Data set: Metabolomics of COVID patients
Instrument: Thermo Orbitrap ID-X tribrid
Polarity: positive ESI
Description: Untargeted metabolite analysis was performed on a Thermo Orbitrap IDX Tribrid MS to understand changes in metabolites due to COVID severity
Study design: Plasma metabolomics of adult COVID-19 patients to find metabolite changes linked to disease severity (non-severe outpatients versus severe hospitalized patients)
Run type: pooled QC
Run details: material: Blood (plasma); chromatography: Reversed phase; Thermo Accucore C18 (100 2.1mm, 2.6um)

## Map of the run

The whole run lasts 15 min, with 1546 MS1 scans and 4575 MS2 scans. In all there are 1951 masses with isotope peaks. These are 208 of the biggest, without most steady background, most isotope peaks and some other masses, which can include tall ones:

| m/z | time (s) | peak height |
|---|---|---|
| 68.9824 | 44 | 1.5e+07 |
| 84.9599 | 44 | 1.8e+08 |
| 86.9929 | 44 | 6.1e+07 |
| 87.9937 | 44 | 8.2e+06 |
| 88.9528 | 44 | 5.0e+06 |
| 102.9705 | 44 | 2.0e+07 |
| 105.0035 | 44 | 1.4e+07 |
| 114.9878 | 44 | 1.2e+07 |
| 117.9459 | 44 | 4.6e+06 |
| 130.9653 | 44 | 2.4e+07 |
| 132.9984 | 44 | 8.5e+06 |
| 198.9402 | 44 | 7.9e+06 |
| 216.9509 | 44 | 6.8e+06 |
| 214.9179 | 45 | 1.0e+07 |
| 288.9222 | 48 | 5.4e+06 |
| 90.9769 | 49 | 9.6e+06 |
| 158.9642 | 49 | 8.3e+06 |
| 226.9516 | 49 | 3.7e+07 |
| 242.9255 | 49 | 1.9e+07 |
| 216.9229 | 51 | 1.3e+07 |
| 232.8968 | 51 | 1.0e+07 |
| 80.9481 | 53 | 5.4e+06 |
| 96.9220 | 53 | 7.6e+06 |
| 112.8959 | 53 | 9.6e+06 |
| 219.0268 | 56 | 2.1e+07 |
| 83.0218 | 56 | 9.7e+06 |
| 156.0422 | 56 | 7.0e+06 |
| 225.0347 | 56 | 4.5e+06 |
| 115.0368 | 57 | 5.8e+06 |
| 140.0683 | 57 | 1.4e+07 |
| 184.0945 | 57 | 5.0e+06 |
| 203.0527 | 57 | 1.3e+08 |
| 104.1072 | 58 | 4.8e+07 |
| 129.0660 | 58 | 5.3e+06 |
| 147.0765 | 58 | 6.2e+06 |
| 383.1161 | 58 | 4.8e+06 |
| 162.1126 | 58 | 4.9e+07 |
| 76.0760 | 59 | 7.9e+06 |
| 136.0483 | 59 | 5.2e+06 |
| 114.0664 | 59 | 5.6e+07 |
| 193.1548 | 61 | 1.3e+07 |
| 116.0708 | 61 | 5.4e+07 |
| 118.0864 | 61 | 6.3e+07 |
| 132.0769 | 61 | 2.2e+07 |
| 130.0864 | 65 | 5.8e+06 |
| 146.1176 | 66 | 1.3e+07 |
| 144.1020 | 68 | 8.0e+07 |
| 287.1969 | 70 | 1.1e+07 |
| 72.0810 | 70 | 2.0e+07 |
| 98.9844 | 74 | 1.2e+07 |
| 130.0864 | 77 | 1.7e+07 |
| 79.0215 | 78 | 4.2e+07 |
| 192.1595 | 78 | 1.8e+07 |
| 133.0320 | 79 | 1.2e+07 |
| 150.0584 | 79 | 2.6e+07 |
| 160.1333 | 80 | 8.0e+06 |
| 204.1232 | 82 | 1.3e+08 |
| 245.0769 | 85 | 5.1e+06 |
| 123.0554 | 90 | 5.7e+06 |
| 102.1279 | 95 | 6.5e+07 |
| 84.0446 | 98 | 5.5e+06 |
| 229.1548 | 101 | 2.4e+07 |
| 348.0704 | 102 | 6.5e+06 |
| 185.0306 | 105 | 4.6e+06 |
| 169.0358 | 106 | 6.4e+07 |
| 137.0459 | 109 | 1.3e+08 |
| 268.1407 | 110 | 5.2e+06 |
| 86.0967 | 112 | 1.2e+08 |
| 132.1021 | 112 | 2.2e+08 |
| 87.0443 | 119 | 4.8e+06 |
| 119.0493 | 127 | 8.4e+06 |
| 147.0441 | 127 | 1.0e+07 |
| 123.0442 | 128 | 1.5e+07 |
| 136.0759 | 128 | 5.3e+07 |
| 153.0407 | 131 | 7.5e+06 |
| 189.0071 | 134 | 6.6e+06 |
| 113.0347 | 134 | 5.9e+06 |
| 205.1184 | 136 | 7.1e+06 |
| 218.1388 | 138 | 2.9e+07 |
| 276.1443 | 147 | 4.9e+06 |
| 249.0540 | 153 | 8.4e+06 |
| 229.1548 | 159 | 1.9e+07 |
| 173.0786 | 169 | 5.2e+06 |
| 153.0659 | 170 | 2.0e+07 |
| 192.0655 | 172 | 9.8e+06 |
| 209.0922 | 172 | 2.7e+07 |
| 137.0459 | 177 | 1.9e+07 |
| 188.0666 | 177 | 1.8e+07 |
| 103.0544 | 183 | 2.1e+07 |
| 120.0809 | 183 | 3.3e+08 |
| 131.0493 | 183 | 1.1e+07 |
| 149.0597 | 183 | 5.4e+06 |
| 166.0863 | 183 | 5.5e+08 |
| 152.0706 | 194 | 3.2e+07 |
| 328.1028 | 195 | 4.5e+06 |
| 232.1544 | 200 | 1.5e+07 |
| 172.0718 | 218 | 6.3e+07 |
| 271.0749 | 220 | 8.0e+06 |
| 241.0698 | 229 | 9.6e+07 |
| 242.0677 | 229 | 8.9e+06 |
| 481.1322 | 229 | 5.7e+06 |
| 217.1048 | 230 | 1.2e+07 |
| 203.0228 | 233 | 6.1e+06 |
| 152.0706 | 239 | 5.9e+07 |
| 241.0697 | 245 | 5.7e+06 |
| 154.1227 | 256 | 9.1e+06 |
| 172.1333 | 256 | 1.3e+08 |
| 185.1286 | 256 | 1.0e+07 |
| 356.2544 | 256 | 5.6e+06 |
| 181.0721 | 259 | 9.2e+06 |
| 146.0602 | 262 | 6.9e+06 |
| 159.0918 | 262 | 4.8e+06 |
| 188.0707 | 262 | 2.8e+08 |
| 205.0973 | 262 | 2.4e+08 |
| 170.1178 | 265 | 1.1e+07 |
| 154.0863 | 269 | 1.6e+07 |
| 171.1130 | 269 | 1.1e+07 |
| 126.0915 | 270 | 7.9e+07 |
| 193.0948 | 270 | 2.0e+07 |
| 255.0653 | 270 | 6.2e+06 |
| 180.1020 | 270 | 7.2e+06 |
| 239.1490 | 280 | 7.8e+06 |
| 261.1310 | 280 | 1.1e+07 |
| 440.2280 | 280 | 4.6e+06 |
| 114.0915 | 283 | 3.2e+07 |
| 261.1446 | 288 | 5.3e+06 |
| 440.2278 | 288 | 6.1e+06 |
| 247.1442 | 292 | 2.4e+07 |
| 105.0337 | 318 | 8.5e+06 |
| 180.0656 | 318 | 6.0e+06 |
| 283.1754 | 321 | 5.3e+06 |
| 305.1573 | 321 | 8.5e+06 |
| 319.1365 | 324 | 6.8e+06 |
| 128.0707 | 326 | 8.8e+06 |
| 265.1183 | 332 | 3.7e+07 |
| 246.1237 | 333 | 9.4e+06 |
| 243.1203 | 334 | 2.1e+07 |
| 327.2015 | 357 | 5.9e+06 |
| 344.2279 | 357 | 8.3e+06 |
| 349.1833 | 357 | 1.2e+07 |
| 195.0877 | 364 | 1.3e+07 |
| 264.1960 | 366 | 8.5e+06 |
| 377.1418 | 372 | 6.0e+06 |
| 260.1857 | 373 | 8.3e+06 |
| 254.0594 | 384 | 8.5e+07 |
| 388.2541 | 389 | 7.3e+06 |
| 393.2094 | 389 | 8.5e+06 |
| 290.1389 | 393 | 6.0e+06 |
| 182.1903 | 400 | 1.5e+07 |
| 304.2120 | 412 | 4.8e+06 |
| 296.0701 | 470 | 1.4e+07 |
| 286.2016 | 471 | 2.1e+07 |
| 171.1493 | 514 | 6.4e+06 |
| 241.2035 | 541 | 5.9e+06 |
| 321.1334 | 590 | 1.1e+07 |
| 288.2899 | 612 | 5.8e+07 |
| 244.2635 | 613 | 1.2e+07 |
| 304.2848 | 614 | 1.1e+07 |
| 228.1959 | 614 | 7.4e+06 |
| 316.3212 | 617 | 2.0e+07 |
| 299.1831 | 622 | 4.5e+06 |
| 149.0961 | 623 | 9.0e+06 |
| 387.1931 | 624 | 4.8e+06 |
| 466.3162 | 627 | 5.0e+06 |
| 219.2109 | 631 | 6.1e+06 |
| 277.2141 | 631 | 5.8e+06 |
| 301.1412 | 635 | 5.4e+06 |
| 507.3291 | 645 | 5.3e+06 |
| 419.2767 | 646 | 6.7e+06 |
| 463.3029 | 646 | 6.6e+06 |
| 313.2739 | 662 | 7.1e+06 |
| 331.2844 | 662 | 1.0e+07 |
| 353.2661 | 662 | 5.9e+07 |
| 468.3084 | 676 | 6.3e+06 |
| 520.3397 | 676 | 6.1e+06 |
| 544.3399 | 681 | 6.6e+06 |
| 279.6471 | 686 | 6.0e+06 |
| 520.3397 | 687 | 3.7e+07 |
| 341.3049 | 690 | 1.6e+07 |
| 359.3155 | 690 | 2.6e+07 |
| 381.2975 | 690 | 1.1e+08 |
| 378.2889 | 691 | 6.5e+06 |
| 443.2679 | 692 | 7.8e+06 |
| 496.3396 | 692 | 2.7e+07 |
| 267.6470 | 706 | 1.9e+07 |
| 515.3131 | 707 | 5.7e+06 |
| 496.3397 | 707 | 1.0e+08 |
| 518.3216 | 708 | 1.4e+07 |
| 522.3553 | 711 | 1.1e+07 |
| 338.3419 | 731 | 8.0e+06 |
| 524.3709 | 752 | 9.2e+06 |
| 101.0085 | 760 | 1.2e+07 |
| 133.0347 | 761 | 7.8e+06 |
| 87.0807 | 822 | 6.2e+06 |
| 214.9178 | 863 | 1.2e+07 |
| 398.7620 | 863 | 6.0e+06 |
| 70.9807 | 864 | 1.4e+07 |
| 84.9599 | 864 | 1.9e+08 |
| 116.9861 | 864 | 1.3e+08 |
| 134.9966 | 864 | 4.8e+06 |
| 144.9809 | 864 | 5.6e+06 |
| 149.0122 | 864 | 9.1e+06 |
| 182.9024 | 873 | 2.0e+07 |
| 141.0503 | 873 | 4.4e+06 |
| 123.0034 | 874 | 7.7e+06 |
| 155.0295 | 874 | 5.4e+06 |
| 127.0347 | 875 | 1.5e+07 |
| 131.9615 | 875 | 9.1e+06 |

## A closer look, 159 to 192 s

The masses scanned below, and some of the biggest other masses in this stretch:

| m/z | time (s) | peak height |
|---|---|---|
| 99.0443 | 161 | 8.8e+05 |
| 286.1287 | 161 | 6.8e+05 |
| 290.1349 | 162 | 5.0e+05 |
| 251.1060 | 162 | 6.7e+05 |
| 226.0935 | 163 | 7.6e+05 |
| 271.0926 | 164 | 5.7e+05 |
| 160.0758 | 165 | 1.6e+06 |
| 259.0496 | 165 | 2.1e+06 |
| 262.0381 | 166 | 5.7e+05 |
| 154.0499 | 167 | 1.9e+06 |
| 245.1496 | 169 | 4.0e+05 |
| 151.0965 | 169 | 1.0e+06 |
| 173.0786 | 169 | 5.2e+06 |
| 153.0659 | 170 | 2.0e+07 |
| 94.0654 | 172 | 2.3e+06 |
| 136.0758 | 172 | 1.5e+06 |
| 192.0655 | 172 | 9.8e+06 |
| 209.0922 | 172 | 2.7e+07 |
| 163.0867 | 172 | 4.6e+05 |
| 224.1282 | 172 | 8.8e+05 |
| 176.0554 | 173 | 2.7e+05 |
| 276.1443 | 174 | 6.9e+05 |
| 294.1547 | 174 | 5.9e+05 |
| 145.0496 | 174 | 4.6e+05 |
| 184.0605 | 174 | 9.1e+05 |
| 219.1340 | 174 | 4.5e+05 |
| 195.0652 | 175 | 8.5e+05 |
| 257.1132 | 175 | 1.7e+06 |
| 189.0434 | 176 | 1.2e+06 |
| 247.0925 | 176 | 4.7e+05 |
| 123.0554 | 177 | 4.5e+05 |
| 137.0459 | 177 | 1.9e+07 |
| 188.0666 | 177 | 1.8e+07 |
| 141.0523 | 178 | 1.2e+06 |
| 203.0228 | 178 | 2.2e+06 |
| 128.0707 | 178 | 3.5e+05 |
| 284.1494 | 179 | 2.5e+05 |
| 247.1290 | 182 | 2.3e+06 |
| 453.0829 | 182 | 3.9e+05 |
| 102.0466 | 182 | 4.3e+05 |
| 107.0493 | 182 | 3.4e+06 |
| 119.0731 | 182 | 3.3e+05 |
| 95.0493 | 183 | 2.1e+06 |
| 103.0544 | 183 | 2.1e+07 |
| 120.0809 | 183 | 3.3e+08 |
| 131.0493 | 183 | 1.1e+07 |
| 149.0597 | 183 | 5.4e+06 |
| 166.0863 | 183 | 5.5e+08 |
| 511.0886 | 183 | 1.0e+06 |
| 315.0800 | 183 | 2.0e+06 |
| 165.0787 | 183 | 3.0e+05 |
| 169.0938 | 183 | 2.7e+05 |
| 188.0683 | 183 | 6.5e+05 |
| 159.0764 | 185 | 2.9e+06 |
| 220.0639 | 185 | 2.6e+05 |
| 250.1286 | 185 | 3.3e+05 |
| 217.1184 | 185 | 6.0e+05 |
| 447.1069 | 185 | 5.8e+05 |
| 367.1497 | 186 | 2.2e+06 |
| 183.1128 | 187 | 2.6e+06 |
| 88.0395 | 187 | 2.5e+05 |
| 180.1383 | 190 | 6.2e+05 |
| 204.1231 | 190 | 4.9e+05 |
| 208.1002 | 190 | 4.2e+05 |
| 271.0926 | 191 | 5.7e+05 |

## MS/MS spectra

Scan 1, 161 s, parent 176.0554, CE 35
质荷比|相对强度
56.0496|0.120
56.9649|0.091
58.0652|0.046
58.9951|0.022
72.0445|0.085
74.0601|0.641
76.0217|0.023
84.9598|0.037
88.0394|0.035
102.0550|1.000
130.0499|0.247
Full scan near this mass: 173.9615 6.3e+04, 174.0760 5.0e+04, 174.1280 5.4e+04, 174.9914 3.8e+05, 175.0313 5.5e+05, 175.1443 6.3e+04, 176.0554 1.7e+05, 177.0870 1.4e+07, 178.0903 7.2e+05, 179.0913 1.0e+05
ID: Composition C6H10NO5+; not identified further. Likely class: Carboxylic acids and derivatives.

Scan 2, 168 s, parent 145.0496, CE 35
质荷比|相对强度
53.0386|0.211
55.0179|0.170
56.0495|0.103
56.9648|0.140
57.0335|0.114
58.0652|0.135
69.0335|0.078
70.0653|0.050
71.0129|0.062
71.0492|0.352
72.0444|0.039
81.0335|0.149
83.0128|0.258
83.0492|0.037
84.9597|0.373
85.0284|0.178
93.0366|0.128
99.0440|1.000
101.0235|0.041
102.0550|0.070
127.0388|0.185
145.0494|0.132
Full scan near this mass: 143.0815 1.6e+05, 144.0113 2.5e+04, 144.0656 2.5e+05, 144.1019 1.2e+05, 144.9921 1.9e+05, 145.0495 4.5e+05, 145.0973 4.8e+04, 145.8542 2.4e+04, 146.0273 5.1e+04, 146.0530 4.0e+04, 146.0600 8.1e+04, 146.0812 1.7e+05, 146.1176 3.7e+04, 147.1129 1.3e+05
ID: Composition C6H9O4+; not identified further. Possibly formed in the source.

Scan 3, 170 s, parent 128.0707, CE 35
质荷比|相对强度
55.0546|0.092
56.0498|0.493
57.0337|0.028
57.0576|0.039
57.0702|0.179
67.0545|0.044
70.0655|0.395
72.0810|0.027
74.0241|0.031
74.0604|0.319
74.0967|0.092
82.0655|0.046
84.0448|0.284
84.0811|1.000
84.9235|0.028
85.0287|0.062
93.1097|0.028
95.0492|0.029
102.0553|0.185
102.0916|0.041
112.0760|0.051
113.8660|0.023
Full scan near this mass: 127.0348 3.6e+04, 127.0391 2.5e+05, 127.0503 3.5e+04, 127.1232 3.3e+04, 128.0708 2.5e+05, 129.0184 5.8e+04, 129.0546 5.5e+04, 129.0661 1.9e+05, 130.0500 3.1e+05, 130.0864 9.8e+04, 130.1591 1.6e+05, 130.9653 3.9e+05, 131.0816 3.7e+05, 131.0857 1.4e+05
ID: Composition C6H10NO2+; not identified further.

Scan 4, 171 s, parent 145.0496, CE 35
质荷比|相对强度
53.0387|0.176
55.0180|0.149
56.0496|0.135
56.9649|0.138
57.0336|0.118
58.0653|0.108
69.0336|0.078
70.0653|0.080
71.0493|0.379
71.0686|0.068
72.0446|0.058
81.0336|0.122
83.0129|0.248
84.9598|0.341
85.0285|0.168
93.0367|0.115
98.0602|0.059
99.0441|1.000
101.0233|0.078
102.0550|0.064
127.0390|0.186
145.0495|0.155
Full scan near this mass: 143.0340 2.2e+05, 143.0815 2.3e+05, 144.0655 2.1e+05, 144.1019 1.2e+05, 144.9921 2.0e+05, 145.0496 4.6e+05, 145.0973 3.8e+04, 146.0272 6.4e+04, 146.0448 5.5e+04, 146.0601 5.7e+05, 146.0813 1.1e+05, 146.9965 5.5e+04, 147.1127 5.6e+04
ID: Composition C6H9O4+; not identified further. Possibly formed in the source.

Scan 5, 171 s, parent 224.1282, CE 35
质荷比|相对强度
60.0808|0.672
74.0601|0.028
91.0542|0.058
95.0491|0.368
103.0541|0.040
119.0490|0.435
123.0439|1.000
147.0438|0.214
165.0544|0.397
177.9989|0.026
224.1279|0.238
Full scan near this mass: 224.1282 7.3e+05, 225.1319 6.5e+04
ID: Composition C12H18NO3+; not identified further.

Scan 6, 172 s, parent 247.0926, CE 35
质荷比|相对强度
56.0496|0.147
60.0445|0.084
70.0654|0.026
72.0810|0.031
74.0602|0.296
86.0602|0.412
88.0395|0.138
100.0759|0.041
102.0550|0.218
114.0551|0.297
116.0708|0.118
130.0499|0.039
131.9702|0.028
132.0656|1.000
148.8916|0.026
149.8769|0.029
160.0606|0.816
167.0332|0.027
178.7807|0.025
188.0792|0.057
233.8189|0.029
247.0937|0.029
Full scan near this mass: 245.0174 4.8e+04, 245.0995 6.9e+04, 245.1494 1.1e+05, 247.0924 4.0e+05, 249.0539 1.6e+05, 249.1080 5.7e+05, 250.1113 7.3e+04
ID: Composition C9H15N2O6+; not identified further. Likely class: Carboxylic acids and derivatives.
Possible structures (probability):
0.17 O=C(O)CN(CO)CCN(CC(=O)O)CC(=O)O as [M+H-H2O]+
0.06 C=[N+](CCN(CC(=O)O)CC(=O)O)CC(=O)O as [M]+
0.77 not listed

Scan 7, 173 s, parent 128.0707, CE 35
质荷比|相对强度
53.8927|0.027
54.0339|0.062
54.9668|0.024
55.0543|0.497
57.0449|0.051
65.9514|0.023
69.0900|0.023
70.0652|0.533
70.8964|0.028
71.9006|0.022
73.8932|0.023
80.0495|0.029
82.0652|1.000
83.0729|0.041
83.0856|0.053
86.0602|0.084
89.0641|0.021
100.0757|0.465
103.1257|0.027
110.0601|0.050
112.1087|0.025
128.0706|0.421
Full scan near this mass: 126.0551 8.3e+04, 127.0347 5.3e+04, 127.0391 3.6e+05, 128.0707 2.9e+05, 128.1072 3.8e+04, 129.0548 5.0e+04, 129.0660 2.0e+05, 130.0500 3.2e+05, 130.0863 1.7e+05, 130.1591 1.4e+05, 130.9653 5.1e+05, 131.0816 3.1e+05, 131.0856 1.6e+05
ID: Composition C6H10NO2+; not identified further.

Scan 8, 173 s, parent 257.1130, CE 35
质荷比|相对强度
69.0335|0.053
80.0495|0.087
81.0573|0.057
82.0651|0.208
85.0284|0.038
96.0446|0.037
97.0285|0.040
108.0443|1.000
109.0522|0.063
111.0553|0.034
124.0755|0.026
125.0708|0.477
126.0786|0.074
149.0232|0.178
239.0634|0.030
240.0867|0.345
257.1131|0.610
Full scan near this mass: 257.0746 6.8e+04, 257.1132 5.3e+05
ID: Tentatively 1-(beta-Ribofuranosyl)-1,4-dihydronicotinamide, NC(=O)C1=CN(C2OC(CO)C(O)C2O)C=CC1 (C11H16N2O5, [M+H]+).
Possible structures for C11H16N2O5 [M+H]+ (probability):
0.52 1-(beta-Ribofuranosyl)-1,4-dihydronicotinamide, NC(=O)C1=CN(C2OC(CO)C(O)C2O)C=CC1
0.48 not listed

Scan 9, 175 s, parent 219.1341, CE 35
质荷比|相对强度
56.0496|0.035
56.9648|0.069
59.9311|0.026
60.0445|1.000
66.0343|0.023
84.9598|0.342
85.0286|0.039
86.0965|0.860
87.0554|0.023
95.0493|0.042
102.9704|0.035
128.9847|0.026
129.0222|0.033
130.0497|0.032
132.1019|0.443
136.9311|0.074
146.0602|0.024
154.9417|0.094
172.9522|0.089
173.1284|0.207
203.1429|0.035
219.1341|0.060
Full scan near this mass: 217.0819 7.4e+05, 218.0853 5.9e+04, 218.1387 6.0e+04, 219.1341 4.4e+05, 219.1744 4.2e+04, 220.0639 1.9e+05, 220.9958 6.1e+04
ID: C9H18N2O4, [M+H]+: Serylleucine or an isomer (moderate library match). CC(C)CC(NC(=O)C(N)CO)C(=O)O

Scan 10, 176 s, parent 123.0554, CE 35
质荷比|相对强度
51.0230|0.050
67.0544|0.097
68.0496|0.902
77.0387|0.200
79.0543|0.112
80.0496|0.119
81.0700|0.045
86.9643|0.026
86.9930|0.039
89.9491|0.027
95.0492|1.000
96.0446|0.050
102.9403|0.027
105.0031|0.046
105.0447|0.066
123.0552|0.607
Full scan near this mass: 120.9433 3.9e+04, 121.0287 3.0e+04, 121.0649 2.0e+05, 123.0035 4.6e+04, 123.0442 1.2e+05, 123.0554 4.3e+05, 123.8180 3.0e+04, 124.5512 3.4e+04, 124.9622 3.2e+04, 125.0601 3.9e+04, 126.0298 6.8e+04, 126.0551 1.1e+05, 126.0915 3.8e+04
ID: Composition C6H7N2O+; not identified further.

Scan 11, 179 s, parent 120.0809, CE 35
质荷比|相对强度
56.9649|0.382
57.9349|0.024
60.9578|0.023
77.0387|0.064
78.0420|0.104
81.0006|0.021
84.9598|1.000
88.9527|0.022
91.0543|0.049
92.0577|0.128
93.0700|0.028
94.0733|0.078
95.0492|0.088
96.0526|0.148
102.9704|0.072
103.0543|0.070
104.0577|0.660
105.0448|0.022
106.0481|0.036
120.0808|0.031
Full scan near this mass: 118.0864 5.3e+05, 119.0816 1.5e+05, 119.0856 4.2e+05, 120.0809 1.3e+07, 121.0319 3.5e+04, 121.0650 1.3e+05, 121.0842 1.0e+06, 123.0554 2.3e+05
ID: Composition C8H10N+; not identified further. Possibly formed in the source. Much of the strong signal is not assigned to this ion.

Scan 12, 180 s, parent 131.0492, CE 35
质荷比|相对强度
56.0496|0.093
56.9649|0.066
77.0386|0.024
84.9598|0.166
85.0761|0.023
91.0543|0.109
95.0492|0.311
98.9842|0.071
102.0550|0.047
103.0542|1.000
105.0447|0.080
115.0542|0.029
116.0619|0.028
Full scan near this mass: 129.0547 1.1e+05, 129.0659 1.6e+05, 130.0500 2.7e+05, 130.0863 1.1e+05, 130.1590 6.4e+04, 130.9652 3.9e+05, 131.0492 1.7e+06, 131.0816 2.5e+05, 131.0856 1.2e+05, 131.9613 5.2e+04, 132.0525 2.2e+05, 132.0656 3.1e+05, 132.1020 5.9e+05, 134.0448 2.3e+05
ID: Composition C9H7O+; not identified further.

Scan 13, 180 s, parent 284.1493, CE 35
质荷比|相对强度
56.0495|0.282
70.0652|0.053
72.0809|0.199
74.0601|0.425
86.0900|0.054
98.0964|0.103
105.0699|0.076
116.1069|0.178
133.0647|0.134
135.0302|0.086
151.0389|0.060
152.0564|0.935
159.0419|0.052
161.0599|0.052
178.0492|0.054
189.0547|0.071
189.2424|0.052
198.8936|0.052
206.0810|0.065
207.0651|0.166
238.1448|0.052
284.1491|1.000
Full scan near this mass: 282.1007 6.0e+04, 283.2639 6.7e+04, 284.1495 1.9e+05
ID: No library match. No formula scored well. By mass alone: 116.1069 C6H14NO+, 98.0964 C6H12N+, 74.0601 C3H8NO+, 72.0809 C4H10N+, 56.0495 C3H6N+.

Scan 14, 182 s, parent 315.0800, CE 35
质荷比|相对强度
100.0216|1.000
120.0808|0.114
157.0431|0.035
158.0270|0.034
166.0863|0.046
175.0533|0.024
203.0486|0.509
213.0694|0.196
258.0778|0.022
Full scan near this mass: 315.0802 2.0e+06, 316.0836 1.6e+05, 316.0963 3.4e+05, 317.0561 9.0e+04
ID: Composition C10H16N2NaO8+; not identified further. This scan alone may not settle the call. Much of the strong signal is not assigned to this ion.

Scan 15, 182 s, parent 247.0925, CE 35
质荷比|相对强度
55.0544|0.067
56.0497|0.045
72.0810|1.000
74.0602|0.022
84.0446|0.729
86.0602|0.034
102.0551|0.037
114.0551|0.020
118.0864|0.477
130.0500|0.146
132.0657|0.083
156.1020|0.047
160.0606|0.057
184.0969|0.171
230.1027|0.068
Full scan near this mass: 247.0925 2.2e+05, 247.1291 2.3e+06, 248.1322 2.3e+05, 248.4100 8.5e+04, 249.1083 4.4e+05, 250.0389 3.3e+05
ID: Ion C9H15N2O6+, likely [M+H]+ of C9H14N2O6; structure open. Likely class: Carboxylic acids and derivatives.

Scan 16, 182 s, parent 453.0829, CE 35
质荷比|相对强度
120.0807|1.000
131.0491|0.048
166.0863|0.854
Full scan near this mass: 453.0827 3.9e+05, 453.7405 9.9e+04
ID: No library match. Formula candidates: C21H19ClN2NaO6+ 0.11. By mass alone: 120.0807 C8H10N+.

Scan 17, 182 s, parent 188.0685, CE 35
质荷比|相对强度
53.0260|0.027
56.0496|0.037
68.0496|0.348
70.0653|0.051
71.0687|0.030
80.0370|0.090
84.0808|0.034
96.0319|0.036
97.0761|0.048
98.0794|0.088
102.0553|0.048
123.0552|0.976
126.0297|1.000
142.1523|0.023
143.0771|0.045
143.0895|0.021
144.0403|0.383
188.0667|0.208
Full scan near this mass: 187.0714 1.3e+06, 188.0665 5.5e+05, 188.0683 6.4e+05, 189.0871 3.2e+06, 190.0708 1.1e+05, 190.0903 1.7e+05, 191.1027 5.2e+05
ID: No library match. No formula scored well. By mass alone: 123.0552 C6H7N2O+, 70.0653 C4H8N+, 68.0496 C4H6N+.

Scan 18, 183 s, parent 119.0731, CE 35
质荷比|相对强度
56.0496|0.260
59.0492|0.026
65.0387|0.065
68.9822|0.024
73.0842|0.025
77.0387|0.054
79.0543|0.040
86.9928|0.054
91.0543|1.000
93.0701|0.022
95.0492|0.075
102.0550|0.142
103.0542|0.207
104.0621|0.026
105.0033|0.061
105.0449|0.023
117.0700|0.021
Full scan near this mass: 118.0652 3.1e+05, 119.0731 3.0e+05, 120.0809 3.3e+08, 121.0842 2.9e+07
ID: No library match. No formula scored well. By mass alone: 103.0542 C8H7+, 91.0543 C7H7+, 77.0387 C6H5+, 65.0387 C5H5+.

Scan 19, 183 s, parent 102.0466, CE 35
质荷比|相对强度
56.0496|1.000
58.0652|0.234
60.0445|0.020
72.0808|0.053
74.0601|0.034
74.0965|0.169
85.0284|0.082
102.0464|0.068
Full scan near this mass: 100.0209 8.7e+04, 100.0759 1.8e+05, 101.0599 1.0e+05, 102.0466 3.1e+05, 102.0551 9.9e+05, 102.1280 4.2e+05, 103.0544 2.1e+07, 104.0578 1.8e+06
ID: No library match. No formula scored well. The spectrum may be mixed.

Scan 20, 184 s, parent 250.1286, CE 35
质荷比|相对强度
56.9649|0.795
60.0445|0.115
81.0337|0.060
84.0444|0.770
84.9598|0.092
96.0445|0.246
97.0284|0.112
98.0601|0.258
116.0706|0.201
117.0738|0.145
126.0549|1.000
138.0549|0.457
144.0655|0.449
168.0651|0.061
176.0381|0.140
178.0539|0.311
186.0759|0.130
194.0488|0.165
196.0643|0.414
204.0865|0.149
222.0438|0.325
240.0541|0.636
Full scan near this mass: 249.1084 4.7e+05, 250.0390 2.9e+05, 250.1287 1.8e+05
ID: Ion C10H20NO6+, likely [M+H]+ of C10H19NO6; structure open. Likely class: Organooxygen compounds.
Possible structures for C10H19NO6 [M+H]+ (probability):
0.49 CCOC1OC(CO)C(O)C(O)C1NC(C)=O
0.51 not listed

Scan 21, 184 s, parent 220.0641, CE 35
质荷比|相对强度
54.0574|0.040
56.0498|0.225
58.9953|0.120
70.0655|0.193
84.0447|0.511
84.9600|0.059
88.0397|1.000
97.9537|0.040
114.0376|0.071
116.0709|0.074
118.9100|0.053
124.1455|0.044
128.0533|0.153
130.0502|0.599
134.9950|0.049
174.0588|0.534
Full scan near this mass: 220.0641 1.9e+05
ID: Ion C8H14NO4S+, likely [M+H]+ of C8H13NO4S; structure open. Likely class: Carboxylic acids and derivatives.
Possible structures for C8H13NO4S [M+H]+ (probability):
0.12 N-acetylalliin, C=CCS(=O)CC(NC(C)=O)C(=O)O
0.88 not listed

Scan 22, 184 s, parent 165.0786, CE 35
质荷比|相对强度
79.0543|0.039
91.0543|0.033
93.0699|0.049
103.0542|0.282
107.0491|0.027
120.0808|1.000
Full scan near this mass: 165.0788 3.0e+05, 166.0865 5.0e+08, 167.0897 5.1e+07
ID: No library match. No formula scored well. By mass alone: 120.0808 C8H10N+, 103.0542 C8H7+.

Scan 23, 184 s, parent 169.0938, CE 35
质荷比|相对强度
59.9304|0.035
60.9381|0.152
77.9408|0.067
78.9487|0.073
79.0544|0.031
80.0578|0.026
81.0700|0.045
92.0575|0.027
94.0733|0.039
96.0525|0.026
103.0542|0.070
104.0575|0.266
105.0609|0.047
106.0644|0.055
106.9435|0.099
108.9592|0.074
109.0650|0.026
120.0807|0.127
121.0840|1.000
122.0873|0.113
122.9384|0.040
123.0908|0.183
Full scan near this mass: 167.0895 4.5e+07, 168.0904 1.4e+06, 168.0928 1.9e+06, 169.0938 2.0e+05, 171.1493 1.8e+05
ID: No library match. No formula scored well.

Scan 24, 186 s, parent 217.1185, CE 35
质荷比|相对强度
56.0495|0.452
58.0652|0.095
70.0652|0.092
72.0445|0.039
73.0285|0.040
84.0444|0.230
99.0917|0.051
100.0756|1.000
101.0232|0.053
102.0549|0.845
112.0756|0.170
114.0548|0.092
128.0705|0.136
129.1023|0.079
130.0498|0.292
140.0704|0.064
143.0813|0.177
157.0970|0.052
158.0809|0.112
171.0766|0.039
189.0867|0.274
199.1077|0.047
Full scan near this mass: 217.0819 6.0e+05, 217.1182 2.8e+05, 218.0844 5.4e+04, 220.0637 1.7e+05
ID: Ion C9H17N2O4+, likely [M+H]+ of C9H16N2O4; structure open.

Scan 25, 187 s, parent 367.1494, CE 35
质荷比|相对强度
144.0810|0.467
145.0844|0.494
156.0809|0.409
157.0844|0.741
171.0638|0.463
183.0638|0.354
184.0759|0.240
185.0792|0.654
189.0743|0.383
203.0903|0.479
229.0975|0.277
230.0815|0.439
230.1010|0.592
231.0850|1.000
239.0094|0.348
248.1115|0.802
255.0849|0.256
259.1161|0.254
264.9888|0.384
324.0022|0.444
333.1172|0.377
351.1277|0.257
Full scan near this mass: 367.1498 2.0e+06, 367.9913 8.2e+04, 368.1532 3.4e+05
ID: Composition C17H23N2O7+; not identified further. This scan alone may not settle the call.

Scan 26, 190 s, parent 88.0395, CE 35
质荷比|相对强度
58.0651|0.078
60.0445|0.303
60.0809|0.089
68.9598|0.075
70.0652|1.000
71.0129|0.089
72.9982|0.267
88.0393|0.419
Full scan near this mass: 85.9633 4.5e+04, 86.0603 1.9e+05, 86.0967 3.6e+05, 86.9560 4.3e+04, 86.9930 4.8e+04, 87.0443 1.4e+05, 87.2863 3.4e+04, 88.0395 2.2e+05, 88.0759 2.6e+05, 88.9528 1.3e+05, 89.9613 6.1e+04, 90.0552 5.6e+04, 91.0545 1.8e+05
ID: Ion formula probably C3H6NO2+. Possibly formed in the source. The spectrum may be mixed.

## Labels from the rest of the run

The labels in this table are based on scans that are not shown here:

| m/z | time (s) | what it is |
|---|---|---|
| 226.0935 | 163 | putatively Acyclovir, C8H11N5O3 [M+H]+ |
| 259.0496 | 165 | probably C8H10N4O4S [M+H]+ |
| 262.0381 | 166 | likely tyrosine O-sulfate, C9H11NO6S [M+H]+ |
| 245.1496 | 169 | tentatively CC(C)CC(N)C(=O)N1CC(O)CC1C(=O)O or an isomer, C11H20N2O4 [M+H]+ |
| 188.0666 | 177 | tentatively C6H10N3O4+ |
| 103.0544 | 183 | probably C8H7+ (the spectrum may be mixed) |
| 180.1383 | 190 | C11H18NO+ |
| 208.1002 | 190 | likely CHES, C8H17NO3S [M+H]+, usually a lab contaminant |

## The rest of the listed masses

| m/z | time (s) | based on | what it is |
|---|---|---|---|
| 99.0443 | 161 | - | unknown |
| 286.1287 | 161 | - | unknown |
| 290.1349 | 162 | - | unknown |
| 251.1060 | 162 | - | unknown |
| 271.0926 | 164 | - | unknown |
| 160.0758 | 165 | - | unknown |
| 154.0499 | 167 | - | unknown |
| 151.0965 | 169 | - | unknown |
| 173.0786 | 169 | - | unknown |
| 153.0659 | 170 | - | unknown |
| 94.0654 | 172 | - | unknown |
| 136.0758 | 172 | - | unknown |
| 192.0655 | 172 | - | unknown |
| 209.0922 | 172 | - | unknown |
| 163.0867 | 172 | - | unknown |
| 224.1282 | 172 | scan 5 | C12H18NO3+ |
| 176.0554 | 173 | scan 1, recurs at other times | C6H10NO5+ (perhaps background, or a peak's tail) |
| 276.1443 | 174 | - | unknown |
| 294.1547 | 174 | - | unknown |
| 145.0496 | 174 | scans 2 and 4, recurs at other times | C6H9O4+ (perhaps background, or a peak's tail) |
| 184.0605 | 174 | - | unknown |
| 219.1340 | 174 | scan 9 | tentatively Serylleucine or an isomer, C9H18N2O4 [M+H]+ |
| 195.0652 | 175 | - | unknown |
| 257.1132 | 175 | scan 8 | tentatively 1-(beta-Ribofuranosyl)-1,4-dihydronicotinamide, C11H16N2O5 [M+H]+ |
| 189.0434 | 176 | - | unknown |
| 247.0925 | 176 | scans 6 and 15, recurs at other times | probably C9H14N2O6 [M+H]+ (perhaps background, or a peak's tail) |
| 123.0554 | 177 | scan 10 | probably C6H7N2O+ |
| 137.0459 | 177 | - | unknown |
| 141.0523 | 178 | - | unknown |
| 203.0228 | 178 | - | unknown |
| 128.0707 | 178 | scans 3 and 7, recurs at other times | C6H10NO2+ (perhaps background, or a peak's tail) |
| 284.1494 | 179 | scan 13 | unknown |
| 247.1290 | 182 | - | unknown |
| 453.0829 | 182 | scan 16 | unknown |
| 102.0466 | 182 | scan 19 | unknown |
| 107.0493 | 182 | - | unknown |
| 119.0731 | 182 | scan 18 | unknown |
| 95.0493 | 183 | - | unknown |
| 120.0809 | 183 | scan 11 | probably C8H10N+ (the spectrum may be mixed) |
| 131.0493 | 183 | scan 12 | C9H7O+ |
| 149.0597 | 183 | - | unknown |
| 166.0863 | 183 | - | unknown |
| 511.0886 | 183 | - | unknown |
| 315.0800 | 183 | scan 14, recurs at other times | probably C10H16N2NaO8+ (the spectrum may be mixed) (perhaps background, or a peak's tail) |
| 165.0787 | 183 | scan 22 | unknown |
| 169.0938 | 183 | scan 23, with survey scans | probably an isotope peak of 166.0863 |
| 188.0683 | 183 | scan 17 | unknown |
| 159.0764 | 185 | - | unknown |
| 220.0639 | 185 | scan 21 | probably C8H13NO4S [M+H]+ |
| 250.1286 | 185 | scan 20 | probably C10H19NO6 [M+H]+ |
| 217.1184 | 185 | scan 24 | probably C9H16N2O4 [M+H]+ |
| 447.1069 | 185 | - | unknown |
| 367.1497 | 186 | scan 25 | probably C17H23N2O7+ |
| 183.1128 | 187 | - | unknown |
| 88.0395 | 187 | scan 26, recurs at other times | tentatively C3H6NO2+ (the spectrum may be mixed) (perhaps background, or a peak's tail) |
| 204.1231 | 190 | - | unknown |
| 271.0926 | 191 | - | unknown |